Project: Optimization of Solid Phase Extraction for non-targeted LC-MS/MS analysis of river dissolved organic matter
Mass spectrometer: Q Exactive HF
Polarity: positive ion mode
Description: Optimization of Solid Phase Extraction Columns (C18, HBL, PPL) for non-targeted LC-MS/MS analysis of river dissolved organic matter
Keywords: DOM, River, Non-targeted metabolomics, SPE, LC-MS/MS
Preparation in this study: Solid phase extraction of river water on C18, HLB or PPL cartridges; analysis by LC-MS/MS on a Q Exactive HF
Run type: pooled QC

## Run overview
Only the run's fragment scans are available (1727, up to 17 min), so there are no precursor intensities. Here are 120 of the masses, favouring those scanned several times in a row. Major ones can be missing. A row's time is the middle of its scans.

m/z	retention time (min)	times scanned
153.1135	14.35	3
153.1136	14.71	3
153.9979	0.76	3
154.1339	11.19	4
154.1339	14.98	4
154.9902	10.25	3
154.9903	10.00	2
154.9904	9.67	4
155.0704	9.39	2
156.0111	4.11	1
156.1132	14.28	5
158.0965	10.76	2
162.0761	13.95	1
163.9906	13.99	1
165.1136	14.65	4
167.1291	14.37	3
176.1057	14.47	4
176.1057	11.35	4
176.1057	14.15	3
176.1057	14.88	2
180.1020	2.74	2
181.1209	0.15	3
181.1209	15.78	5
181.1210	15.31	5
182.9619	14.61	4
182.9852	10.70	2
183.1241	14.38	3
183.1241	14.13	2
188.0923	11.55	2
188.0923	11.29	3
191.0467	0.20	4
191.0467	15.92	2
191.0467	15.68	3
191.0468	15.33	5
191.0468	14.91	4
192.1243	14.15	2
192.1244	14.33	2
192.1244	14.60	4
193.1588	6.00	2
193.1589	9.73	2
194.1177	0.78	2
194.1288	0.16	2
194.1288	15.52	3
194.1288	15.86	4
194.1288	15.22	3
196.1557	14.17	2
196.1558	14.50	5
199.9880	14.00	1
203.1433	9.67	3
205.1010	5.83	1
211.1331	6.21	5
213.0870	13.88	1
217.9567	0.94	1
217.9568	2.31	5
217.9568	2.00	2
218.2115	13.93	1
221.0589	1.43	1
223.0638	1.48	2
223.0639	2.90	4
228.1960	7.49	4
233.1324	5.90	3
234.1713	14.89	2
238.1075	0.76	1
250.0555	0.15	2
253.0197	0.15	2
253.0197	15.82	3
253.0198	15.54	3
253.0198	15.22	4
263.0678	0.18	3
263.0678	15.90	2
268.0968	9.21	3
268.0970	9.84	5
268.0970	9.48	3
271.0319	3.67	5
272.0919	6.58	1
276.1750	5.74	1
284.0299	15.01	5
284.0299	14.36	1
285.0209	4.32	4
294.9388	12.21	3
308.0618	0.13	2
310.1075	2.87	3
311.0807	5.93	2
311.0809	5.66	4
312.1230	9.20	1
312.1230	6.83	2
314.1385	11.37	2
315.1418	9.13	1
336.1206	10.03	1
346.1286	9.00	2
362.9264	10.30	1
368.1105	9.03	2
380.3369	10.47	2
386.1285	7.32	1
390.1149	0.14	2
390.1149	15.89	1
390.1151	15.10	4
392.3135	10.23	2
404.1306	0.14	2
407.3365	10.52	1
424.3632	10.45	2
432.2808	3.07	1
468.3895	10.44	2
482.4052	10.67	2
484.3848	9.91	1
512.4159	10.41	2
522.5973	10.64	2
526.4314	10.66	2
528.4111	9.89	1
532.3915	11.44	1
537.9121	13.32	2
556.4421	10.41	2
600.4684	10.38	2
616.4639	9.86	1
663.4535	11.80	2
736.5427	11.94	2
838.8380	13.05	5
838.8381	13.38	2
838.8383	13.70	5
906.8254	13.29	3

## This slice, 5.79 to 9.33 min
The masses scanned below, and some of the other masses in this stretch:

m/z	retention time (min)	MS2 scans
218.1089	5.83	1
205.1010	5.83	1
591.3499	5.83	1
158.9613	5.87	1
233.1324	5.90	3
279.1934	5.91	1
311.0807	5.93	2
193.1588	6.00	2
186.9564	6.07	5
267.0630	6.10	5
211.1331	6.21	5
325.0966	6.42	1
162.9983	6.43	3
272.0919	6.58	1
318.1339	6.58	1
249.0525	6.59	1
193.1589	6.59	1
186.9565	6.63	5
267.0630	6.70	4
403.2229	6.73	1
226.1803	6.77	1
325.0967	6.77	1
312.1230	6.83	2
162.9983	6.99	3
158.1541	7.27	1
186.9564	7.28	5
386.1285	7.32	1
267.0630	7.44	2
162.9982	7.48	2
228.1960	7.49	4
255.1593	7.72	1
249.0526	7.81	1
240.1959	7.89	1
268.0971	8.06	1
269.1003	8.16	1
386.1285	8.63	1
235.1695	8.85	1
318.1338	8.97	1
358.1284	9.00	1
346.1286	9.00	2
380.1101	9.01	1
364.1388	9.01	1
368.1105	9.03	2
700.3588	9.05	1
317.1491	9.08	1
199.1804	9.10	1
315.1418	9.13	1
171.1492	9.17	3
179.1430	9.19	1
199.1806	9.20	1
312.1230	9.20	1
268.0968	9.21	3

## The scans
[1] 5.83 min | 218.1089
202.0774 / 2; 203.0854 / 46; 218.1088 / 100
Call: Ion formula probably C12H13FN3+. A better scan would help confirm this.
Annotated peaks: 218.1088 = C12H13FN3+ (precursor); 203.0854 = C11H10FN3+•; 202.0774 = C11H9FN3+

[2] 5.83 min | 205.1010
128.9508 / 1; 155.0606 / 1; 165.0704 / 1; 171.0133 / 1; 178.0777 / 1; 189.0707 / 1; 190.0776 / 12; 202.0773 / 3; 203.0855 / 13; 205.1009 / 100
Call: Ion formula C16H13+; adduct and structure open.

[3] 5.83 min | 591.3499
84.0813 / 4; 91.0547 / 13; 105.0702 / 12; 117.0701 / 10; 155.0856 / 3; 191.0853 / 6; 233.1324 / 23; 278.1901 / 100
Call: Fragments with one fitting formula: 117.0701 C9H9+, 105.0702 C8H9+, 91.0547 C7H7+. Candidate ion formulas, none certain: C28H51N2O11+ 0.13.

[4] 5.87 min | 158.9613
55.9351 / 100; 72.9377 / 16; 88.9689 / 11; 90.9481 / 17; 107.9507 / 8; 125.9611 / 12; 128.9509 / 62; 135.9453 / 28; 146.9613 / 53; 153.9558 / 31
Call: Likely salt cluster ion.

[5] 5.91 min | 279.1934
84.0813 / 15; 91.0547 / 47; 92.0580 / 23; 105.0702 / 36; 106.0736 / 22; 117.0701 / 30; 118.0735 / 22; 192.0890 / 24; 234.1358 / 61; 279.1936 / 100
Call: Ion formula probably C20H24N+. The selected precursor is its M+1 isotope peak.

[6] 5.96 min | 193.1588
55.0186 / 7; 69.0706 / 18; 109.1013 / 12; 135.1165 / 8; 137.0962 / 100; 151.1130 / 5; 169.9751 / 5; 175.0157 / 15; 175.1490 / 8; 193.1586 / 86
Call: Ion C13H21O+, likely [M+H]+ of C13H20O; structure open.
Ranked candidates for C13H20O [M+H]+: Ionone, CC(=O)C=CC1C(C)=CCCC1(C)C: 23%; 3,5,5-trimethyl-6-(2-methylprop-1-enyl)cyclohex-3-en-1-one, CC(C)=CC1C(=O)CC(C)=CC1(C)C: 4%; none of these: 73%
Annotated peaks: 193.1586 = C13H21O+ (precursor); 175.1490 = C13H19+; 137.0962 = C9H13O+; 135.1165 = C10H15+; 109.1013 = C8H13+; 69.0706 = C5H9+; 55.0186 = C3H3O+

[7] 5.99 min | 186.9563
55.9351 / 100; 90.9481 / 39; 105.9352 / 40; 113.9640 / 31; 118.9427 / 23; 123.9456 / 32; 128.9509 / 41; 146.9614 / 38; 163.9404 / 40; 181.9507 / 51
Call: Likely inorganic or metal-containing ion.

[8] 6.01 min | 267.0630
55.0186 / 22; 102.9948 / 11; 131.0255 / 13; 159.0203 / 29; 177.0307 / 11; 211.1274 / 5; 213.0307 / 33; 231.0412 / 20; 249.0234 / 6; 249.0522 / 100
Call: [M+H]+ of C9H15O7P; best candidate, uncertain: 3-[bis(2-carboxyethyl)phosphoryl]propanoic acid, O=C(O)CCP(=O)(CCC(=O)O)CCC(=O)O. Class: Carboxylic acids and derivatives.
Ranked candidates for C9H15O7P [M+H]+: 3-[bis(2-carboxyethyl)phosphoryl]propanoic acid, O=C(O)CCP(=O)(CCC(=O)O)CCC(=O)O: 55%; none of these: 45%
Annotated peaks: 249.0522 = C9H14O6P+; 231.0412 = C9H12O5P+; 213.0307 = C9H10O4P+; 177.0307 = C6H10O4P+; 159.0203 = C6H8O3P+; 55.0186 = C3H3O+

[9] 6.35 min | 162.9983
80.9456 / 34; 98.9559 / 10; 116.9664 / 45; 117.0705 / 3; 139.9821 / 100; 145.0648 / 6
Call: Likely inorganic or metal-containing ion.

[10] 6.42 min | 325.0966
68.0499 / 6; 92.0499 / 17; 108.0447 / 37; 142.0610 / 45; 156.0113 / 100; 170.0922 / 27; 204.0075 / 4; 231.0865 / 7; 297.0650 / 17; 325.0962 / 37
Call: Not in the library, but it fragments like sulfacytine (CCn1ccc(NS(=O)(=O)c2ccc(N)cc2)nc1=O) offset by +30.0106 = +CH2O. 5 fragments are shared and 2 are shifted. So [M+H]+ of C13H16N4O4S. The formula is firmer than the structure.
Annotated peaks: 325.0962 = C13H17N4O4S+ (precursor); 170.0922 = C7H12N3O2+; 156.0113 = C6H6NO2S+; 142.0610 = C5H8N3O2+; 108.0447 = C6H6NO+; 92.0499 = C6H6N+; 68.0499 = C4H6N+

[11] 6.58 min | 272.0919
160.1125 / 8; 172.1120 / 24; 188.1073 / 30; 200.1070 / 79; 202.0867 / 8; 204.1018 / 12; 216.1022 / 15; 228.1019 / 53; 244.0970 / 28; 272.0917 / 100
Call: Ion formula C15H14NO4+; adduct and structure open.
Annotated peaks: 272.0917 = C15H14NO4+ (precursor); 244.0970 = C14H14NO3+; 228.1019 = C14H14NO2+; 216.1022 = C13H14NO2+; 202.0867 = C12H12NO2+; 200.1070 = C13H14NO+; 188.1073 = C12H14NO+; 172.1120 = C12H14N+

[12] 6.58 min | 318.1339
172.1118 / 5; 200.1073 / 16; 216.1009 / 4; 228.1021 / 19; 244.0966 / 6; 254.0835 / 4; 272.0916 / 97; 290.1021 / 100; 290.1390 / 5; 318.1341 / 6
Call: Ion C17H20NO5+, likely [M+H]+ of C17H19NO5; structure open.
Annotated peaks: 318.1341 = C17H20NO5+ (precursor); 290.1390 = C16H20NO4+; 290.1021 = C15H16NO5+; 272.0916 = C15H14NO4+; 244.0966 = C14H14NO3+; 228.1021 = C14H14NO2+; 200.1073 = C13H14NO+; 172.1118 = C12H14N+

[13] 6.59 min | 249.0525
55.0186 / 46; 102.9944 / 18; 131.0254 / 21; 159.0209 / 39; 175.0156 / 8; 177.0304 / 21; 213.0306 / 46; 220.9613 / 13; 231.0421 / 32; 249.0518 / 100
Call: Ion formula probably C9H14O6P+.
Annotated peaks: 249.0518 = C9H14O6P+ (precursor); 231.0421 = C9H12O5P+; 213.0306 = C9H10O4P+; 175.0156 = C6H8O4P+; 159.0209 = C6H8O3P+; 55.0186 = C3H3O+

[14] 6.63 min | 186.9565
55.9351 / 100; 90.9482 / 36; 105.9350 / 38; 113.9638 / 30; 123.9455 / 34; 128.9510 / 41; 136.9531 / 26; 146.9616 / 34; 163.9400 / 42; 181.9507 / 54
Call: Likely inorganic or metal-containing ion.

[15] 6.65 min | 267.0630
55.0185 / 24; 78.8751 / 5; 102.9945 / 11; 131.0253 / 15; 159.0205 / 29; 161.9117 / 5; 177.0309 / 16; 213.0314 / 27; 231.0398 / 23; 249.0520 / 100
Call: [M+H]+ of C9H15O7P; best candidate, uncertain: 3-[bis(2-carboxyethyl)phosphoryl]propanoic acid, O=C(O)CCP(=O)(CCC(=O)O)CCC(=O)O. Class: Carboxylic acids and derivatives.
Ranked candidates for C9H15O7P [M+H]+: 3-[bis(2-carboxyethyl)phosphoryl]propanoic acid, O=C(O)CCP(=O)(CCC(=O)O)CCC(=O)O: 55%; none of these: 45%
Annotated peaks: 249.0520 = C9H14O6P+; 213.0314 = C9H10O4P+; 177.0309 = C6H10O4P+; 159.0205 = C6H8O3P+; 55.0185 = C3H3O+

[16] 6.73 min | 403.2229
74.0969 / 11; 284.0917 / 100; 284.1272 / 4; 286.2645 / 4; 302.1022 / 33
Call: Ion formula probably C22H31N2O5+. Much of the strong signal is not assigned to this ion.

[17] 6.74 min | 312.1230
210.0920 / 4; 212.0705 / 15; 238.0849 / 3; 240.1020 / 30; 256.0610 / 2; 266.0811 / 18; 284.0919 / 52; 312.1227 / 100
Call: Ion formula C18H18NO4+; adduct and structure open.
Annotated peaks: 312.1227 = C18H18NO4+ (precursor); 284.0919 = C16H14NO4+; 266.0811 = C16H12NO3+; 240.1020 = C15H14NO2+; 212.0705 = C13H10NO2+; 210.0920 = C14H12NO+

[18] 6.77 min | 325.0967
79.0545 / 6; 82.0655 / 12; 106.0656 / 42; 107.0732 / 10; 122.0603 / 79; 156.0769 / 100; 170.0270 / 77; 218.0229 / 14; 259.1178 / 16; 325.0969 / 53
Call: Ion C13H17N4O4S+, likely [M+H]+ of C13H16N4O4S; structure open. Class: Benzene and substituted derivatives.
Ranked candidates for C13H16N4O4S [M+H]+: CNc1ccc(S(=O)(=O)Nc2cc(OC)nc(OC)n2)cc1 (in silico): 15%; none of these: 85%
Annotated peaks: 325.0969 = C13H17N4O4S+ (precursor); 218.0229 = C6H8N3O4S+; 170.0270 = C7H8NO2S+; 156.0769 = C6H10N3O2+; 122.0603 = C7H8NO+; 106.0656 = C7H8N+; 82.0655 = C5H8N+; 79.0545 = C6H7+

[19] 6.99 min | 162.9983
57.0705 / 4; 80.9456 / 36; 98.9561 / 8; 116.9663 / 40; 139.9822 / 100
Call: Likely inorganic or metal-containing ion.

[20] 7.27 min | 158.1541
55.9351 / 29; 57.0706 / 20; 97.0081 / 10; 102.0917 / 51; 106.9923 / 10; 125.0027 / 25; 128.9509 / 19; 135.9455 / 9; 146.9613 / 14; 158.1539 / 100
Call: Ion C9H20NO+, likely [M+H]+ of C9H19NO; structure open.

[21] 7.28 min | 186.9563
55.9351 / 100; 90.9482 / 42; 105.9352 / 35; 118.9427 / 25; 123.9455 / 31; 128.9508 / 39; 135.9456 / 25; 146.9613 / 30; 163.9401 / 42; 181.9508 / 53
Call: Likely inorganic or metal-containing ion.

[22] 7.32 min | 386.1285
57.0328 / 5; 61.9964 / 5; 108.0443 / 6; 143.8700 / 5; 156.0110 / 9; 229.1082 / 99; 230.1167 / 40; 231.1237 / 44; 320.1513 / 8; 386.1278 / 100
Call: Ion C18H20N5O3S+, likely [M+H]+ of C18H19N5O3S; structure open. Class: Benzene and substituted derivatives.
Ranked candidates for C18H19N5O3S [M+H]+: Nc1ccc(S(=O)(=O)Nc2nc3ccccc3nc2N2CCOCC2)cc1: 11%; none of these: 89%
Annotated peaks: 386.1278 = C18H20N5O3S+ (precursor); 320.1513 = C18H18N5O+; 231.1237 = C12H15N4O+; 230.1167 = C12H14N4O+•; 229.1082 = C12H13N4O+; 156.0110 = C6H6NO2S+; 108.0443 = C6H6NO+; 57.0328 = C3H5O+

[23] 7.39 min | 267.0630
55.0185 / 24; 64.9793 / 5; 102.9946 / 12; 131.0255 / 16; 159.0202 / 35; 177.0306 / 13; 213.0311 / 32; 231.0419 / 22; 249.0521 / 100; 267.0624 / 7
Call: [M+H]+ of C9H15O7P; best candidate, uncertain: 3-[bis(2-carboxyethyl)phosphoryl]propanoic acid, O=C(O)CCP(=O)(CCC(=O)O)CCC(=O)O. Class: Carboxylic acids and derivatives.
Ranked candidates for C9H15O7P [M+H]+: 3-[bis(2-carboxyethyl)phosphoryl]propanoic acid, O=C(O)CCP(=O)(CCC(=O)O)CCC(=O)O: 55%; none of these: 45%
Annotated peaks: 267.0624 = C9H16O7P+ (precursor); 249.0521 = C9H14O6P+; 231.0419 = C9H12O5P+; 213.0311 = C9H10O4P+; 177.0306 = C6H10O4P+; 159.0202 = C6H8O3P+; 55.0185 = C3H3O+

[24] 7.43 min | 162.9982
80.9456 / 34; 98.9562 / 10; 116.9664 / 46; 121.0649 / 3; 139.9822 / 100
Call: Likely inorganic or metal-containing ion.

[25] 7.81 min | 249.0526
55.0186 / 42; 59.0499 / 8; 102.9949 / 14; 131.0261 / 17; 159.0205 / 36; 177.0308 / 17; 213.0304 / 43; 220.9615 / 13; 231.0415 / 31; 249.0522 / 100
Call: Ion formula probably C9H14O6P+.
Annotated peaks: 249.0522 = C9H14O6P+ (precursor); 231.0415 = C9H12O5P+; 213.0304 = C9H10O4P+; 177.0308 = C6H10O4P+; 159.0205 = C6H8O3P+; 59.0499 = C3H7O+; 55.0186 = C3H3O+

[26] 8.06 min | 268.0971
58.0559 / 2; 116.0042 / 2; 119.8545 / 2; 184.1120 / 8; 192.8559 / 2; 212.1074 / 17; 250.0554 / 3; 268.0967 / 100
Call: Ion formula C16H14NO3+; adduct and structure open.
Annotated peaks: 268.0967 = C16H14NO3+ (precursor); 212.1074 = C14H14NO+; 184.1120 = C13H14N+

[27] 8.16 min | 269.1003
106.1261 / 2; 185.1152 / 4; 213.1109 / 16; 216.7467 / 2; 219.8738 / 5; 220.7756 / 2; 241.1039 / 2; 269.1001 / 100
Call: Ion formula probably C16H14NO3+. The selected precursor is its M+1 isotope peak.

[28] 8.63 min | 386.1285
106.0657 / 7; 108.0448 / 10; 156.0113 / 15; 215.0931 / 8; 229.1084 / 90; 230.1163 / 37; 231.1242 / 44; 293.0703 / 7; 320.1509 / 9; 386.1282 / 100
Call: Level 3: related to the [M+H]+ ion of Sulfapyrazole, Cc1cc(NS(=O)(=O)c2ccc(N)cc2)n(-c2ccccc2)n1, with +C2H3NO (+57.0215 Da). (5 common, 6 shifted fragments) That gives C18H19N5O3S ([M+H]+). The formula is firmer than the structure.
Annotated peaks: 386.1282 = C18H20N5O3S+ (precursor); 293.0703 = C12H13N4O3S+; 231.1242 = C12H15N4O+; 230.1163 = C12H14N4O+•; 229.1084 = C12H13N4O+; 215.0931 = C11H11N4O+; 156.0113 = C6H6NO2S+; 108.0448 = C6H6NO+; 106.0657 = C7H8N+

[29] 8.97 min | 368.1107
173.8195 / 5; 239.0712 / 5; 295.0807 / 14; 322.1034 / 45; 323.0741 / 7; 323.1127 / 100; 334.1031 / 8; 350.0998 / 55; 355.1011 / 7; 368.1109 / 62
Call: Ion formula C18H19NNaO6+; adduct and structure open. This ion alone may not settle the call.
Annotated peaks: 368.1109 = C18H19NNaO6+ (precursor); 350.0998 = C18H17NNaO5+; 323.1127 = C17H18NNaO4+•; 295.0807 = C15H14NNaO4+•; 239.0712 = C15H11O3+

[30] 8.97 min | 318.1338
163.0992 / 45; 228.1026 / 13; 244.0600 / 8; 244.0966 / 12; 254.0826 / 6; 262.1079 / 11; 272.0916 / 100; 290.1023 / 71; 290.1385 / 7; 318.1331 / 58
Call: Ion formula probably C17H20NO5+.
Annotated peaks: 318.1331 = C17H20NO5+ (precursor); 290.1385 = C16H20NO4+; 290.1023 = C15H16NO5+; 272.0916 = C15H14NO4+; 262.1079 = C14H16NO4+; 254.0826 = C15H12NO3+; 244.0966 = C14H14NO3+; 244.0600 = C13H10NO4+; 228.1026 = C14H14NO2+; 163.0992 = C10H13NO+•

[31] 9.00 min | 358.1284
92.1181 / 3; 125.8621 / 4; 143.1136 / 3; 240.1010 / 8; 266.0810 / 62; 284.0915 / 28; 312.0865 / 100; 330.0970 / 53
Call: Ion C19H20NO6+, likely [M+H]+ of C19H19NO6; structure open.
Ranked candidates for C19H19NO6 [M+H]+: CCOC(=O)c1cn2c(cc1=O)-c1cc3c(cc1CC2)OCC(O)CO3: 10%; none of these: 90%
Annotated peaks: 330.0970 = C17H16NO6+; 312.0865 = C17H14NO5+; 284.0915 = C16H14NO4+; 266.0810 = C16H12NO3+

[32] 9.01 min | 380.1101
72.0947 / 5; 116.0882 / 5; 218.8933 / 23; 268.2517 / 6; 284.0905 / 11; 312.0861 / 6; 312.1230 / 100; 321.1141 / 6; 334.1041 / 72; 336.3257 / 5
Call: Elutes with scan 31, and the two masses fit one molecule, C19H19NO6, as [M+H]+ there and [M+Na]+ here. So this ion is probably C19H19NNaO6+.
Annotated peaks: 334.1041 = C18H17NNaO4+; 312.1230 = C18H18NO4+; 312.0861 = C17H14NO5+; 284.0905 = C14H15NNaO4+

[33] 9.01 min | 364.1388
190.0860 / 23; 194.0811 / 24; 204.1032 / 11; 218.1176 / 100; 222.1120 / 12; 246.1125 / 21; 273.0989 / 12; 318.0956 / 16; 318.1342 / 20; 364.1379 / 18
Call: Ion formula C18H22NO7+; adduct and structure open.
Annotated peaks: 364.1379 = C18H22NO7+ (precursor); 318.1342 = C17H20NO5+; 273.0989 = C15H15NO4+•; 246.1125 = C14H16NO3+; 222.1120 = C12H16NO3+; 218.1176 = C13H16NO2+; 204.1032 = C12H14NO2+; 194.0811 = C10H12NO3+; 190.0860 = C11H12NO2+

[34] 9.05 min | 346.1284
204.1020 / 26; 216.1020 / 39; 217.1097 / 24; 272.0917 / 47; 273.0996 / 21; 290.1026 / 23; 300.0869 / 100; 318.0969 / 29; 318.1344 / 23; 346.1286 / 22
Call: Ion formula C18H20NO6+; adduct and structure open.
Annotated peaks: 346.1286 = C18H20NO6+ (precursor); 318.1344 = C17H20NO5+; 318.0969 = C16H16NO6+; 300.0869 = C16H14NO5+; 290.1026 = C15H16NO5+; 273.0996 = C15H15NO4+•; 272.0917 = C15H14NO4+; 217.1097 = C13H15NO2+•; 216.1020 = C13H14NO2+; 204.1020 = C12H14NO2+

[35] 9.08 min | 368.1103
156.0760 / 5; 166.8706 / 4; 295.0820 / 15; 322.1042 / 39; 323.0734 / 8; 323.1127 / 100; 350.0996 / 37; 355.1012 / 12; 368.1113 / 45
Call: Ion formula C18H19NNaO6+; adduct and structure open. This ion alone may not settle the call.
Annotated peaks: 368.1113 = C18H19NNaO6+ (precursor); 350.0996 = C18H17NNaO5+; 323.1127 = C17H18NNaO4+•; 322.1042 = C17H17NNaO4+; 295.0820 = C15H14NNaO4+•

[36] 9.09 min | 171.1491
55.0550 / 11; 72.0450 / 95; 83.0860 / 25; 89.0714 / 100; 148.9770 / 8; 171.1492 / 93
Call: Ion C9H19N2O+, likely [M+H]+ of C9H18N2O; structure open.
Ranked candidates for C9H18N2O [M+H]+: 3-Cyclohexyl-1,1-dimethylurea, CN(C)C(=O)NC1CCCCC1: 24%; none of these: 76%
Annotated peaks: 171.1492 = C9H19N2O+ (precursor); 89.0714 = C3H9N2O+; 83.0860 = C6H11+; 72.0450 = C3H6NO+; 55.0550 = C4H7+

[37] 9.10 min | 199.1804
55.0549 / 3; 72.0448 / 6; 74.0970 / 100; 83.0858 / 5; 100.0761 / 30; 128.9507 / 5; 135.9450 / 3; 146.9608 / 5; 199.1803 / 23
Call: Ion C11H23N2O+, likely [M+H]+ of C11H22N2O; structure open. Class: Organic carbonic acids and derivatives.
Ranked candidates for C11H22N2O [M+H]+: 3-cyclohexyl-1,1-diethylurea, CCN(CC)C(=O)NC1CCCCC1: 20%; none of these: 80%
Annotated peaks: 199.1803 = C11H23N2O+ (precursor); 100.0761 = C5H10NO+; 83.0858 = C6H11+; 74.0970 = C4H12N+; 72.0448 = C3H6NO+

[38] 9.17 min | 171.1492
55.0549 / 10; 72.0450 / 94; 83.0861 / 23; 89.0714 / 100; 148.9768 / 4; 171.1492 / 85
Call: Ion C9H19N2O+, likely [M+H]+ of C9H18N2O; structure open.
Ranked candidates for C9H18N2O [M+H]+: 3-Cyclohexyl-1,1-dimethylurea, CN(C)C(=O)NC1CCCCC1: 24%; none of these: 76%
Annotated peaks: 171.1492 = C9H19N2O+ (precursor); 89.0714 = C3H9N2O+; 83.0861 = C6H11+; 72.0450 = C3H6NO+; 55.0549 = C4H7+

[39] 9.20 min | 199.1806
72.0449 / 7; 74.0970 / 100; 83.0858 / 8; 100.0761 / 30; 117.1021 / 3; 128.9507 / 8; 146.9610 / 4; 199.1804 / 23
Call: Ion C11H23N2O+, likely [M+H]+ of C11H22N2O; structure open. Class: Organic carbonic acids and derivatives.
Ranked candidates for C11H22N2O [M+H]+: 3-cyclohexyl-1,1-diethylurea, CCN(CC)C(=O)NC1CCCCC1: 20%; none of these: 80%
Annotated peaks: 199.1804 = C11H23N2O+ (precursor); 100.0761 = C5H10NO+; 83.0858 = C6H11+; 74.0970 = C4H12N+; 72.0449 = C3H6NO+

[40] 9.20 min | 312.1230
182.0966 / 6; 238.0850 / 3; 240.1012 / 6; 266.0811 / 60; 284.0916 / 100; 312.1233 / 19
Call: Ion formula C18H18NO4+; adduct and structure open.
Annotated peaks: 312.1233 = C18H18NO4+ (precursor); 284.0916 = C16H14NO4+; 266.0811 = C16H12NO3+; 182.0966 = C13H12N+

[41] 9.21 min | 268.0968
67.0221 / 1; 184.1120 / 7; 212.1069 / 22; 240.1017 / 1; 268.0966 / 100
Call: Ion formula C16H14NO3+; adduct and structure open. Class: Coumarins and derivatives.
Annotated peaks: 268.0966 = C16H14NO3+ (precursor); 240.1017 = C15H14NO2+; 212.1069 = C14H14NO+; 184.1120 = C13H14N+

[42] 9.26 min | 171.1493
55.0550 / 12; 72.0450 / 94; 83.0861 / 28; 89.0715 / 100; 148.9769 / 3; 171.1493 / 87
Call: Ion C9H19N2O+, likely [M+H]+ of C9H18N2O; structure open.
Ranked candidates for C9H18N2O [M+H]+: 3-Cyclohexyl-1,1-dimethylurea, CN(C)C(=O)NC1CCCCC1: 24%; none of these: 76%
Annotated peaks: 171.1493 = C9H19N2O+ (precursor); 89.0715 = C3H9N2O+; 83.0861 = C6H11+; 72.0450 = C3H6NO+; 55.0550 = C4H7+

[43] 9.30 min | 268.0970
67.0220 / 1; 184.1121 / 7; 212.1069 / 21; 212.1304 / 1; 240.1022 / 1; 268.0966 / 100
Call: Ion formula C16H14NO3+; adduct and structure open. Class: Coumarins and derivatives.
Annotated peaks: 268.0966 = C16H14NO3+ (precursor); 240.1022 = C15H14NO2+; 212.1069 = C14H14NO+; 184.1121 = C13H14N+

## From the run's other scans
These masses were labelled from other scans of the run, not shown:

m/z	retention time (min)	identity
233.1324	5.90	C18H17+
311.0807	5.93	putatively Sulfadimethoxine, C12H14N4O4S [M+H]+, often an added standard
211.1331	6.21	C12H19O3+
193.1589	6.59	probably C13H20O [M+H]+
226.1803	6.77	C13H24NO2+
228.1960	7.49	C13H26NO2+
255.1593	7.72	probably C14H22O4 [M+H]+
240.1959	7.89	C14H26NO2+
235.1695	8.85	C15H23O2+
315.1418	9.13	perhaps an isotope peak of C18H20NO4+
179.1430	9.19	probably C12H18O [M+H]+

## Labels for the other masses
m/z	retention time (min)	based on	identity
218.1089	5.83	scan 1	tentatively C12H13FN3+
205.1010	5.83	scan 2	probably C16H13+
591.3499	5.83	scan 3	unlabelled
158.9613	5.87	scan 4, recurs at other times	probably a salt cluster ion (perhaps background, or a peak's tail)
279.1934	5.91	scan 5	perhaps an isotope peak of C20H24N+
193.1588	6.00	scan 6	probably C13H20O [M+H]+
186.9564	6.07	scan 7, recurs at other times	probably an inorganic or metal-containing ion (perhaps background, or a peak's tail)
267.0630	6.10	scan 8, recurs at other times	tentatively 3-[bis(2-carboxyethyl)phosphoryl]propanoic acid, C9H15O7P [M+H]+ (perhaps background, or a peak's tail)
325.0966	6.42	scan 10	probably C13H16N4O4S [M+H]+
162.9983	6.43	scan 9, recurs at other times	probably an inorganic or metal-containing ion (perhaps background, or a peak's tail)
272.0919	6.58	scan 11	C15H14NO4+
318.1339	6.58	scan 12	probably C17H19NO5 [M+H]+
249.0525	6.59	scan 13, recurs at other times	tentatively C9H14O6P+ (perhaps background, or a peak's tail)
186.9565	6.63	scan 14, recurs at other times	probably an inorganic or metal-containing ion (perhaps background, or a peak's tail)
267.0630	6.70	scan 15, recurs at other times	tentatively 3-[bis(2-carboxyethyl)phosphoryl]propanoic acid, C9H15O7P [M+H]+ (perhaps background, or a peak's tail)
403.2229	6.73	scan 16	tentatively C22H31N2O5+ (the spectrum may be mixed)
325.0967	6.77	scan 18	probably C13H16N4O4S [M+H]+
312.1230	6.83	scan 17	C18H18NO4+
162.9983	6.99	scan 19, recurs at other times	probably an inorganic or metal-containing ion (perhaps background, or a peak's tail)
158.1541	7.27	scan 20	probably C9H19NO [M+H]+
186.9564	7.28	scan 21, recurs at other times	probably an inorganic or metal-containing ion (perhaps background, or a peak's tail)
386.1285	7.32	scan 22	probably C18H19N5O3S [M+H]+
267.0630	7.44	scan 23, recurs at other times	tentatively 3-[bis(2-carboxyethyl)phosphoryl]propanoic acid, C9H15O7P [M+H]+ (perhaps background, or a peak's tail)
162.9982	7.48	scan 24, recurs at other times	probably an inorganic or metal-containing ion (perhaps background, or a peak's tail)
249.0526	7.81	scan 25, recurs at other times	tentatively C9H14O6P+ (perhaps background, or a peak's tail)
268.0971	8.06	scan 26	C16H14NO3+
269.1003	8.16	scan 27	perhaps an isotope peak of C16H14NO3+
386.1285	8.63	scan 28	probably C18H19N5O3S [M+H]+
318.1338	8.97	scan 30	tentatively C17H20NO5+
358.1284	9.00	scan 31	probably C19H19NO6 [M+H]+
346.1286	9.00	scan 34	C18H20NO6+
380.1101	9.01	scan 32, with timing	probably [M+Na]+ of the molecule that gives 358.1284 (C19H19NO6)
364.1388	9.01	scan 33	C18H22NO7+
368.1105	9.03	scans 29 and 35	probably C18H19NNaO6+
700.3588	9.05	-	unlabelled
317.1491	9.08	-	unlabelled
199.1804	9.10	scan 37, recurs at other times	probably C11H22N2O [M+H]+ (perhaps background, or a peak's tail)
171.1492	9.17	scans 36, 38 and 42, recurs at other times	probably C9H18N2O [M+H]+ (perhaps background, or a peak's tail)
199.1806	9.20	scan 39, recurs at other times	probably C11H22N2O [M+H]+ (perhaps background, or a peak's tail)
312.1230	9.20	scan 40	C18H18NO4+
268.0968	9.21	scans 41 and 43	C16H14NO3+

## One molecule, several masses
- At 9.00 min, 2 masses probably come from one molecule, C19H19NO6: 358.1284 [M+H]+ and 380.1101 [M+Na]+.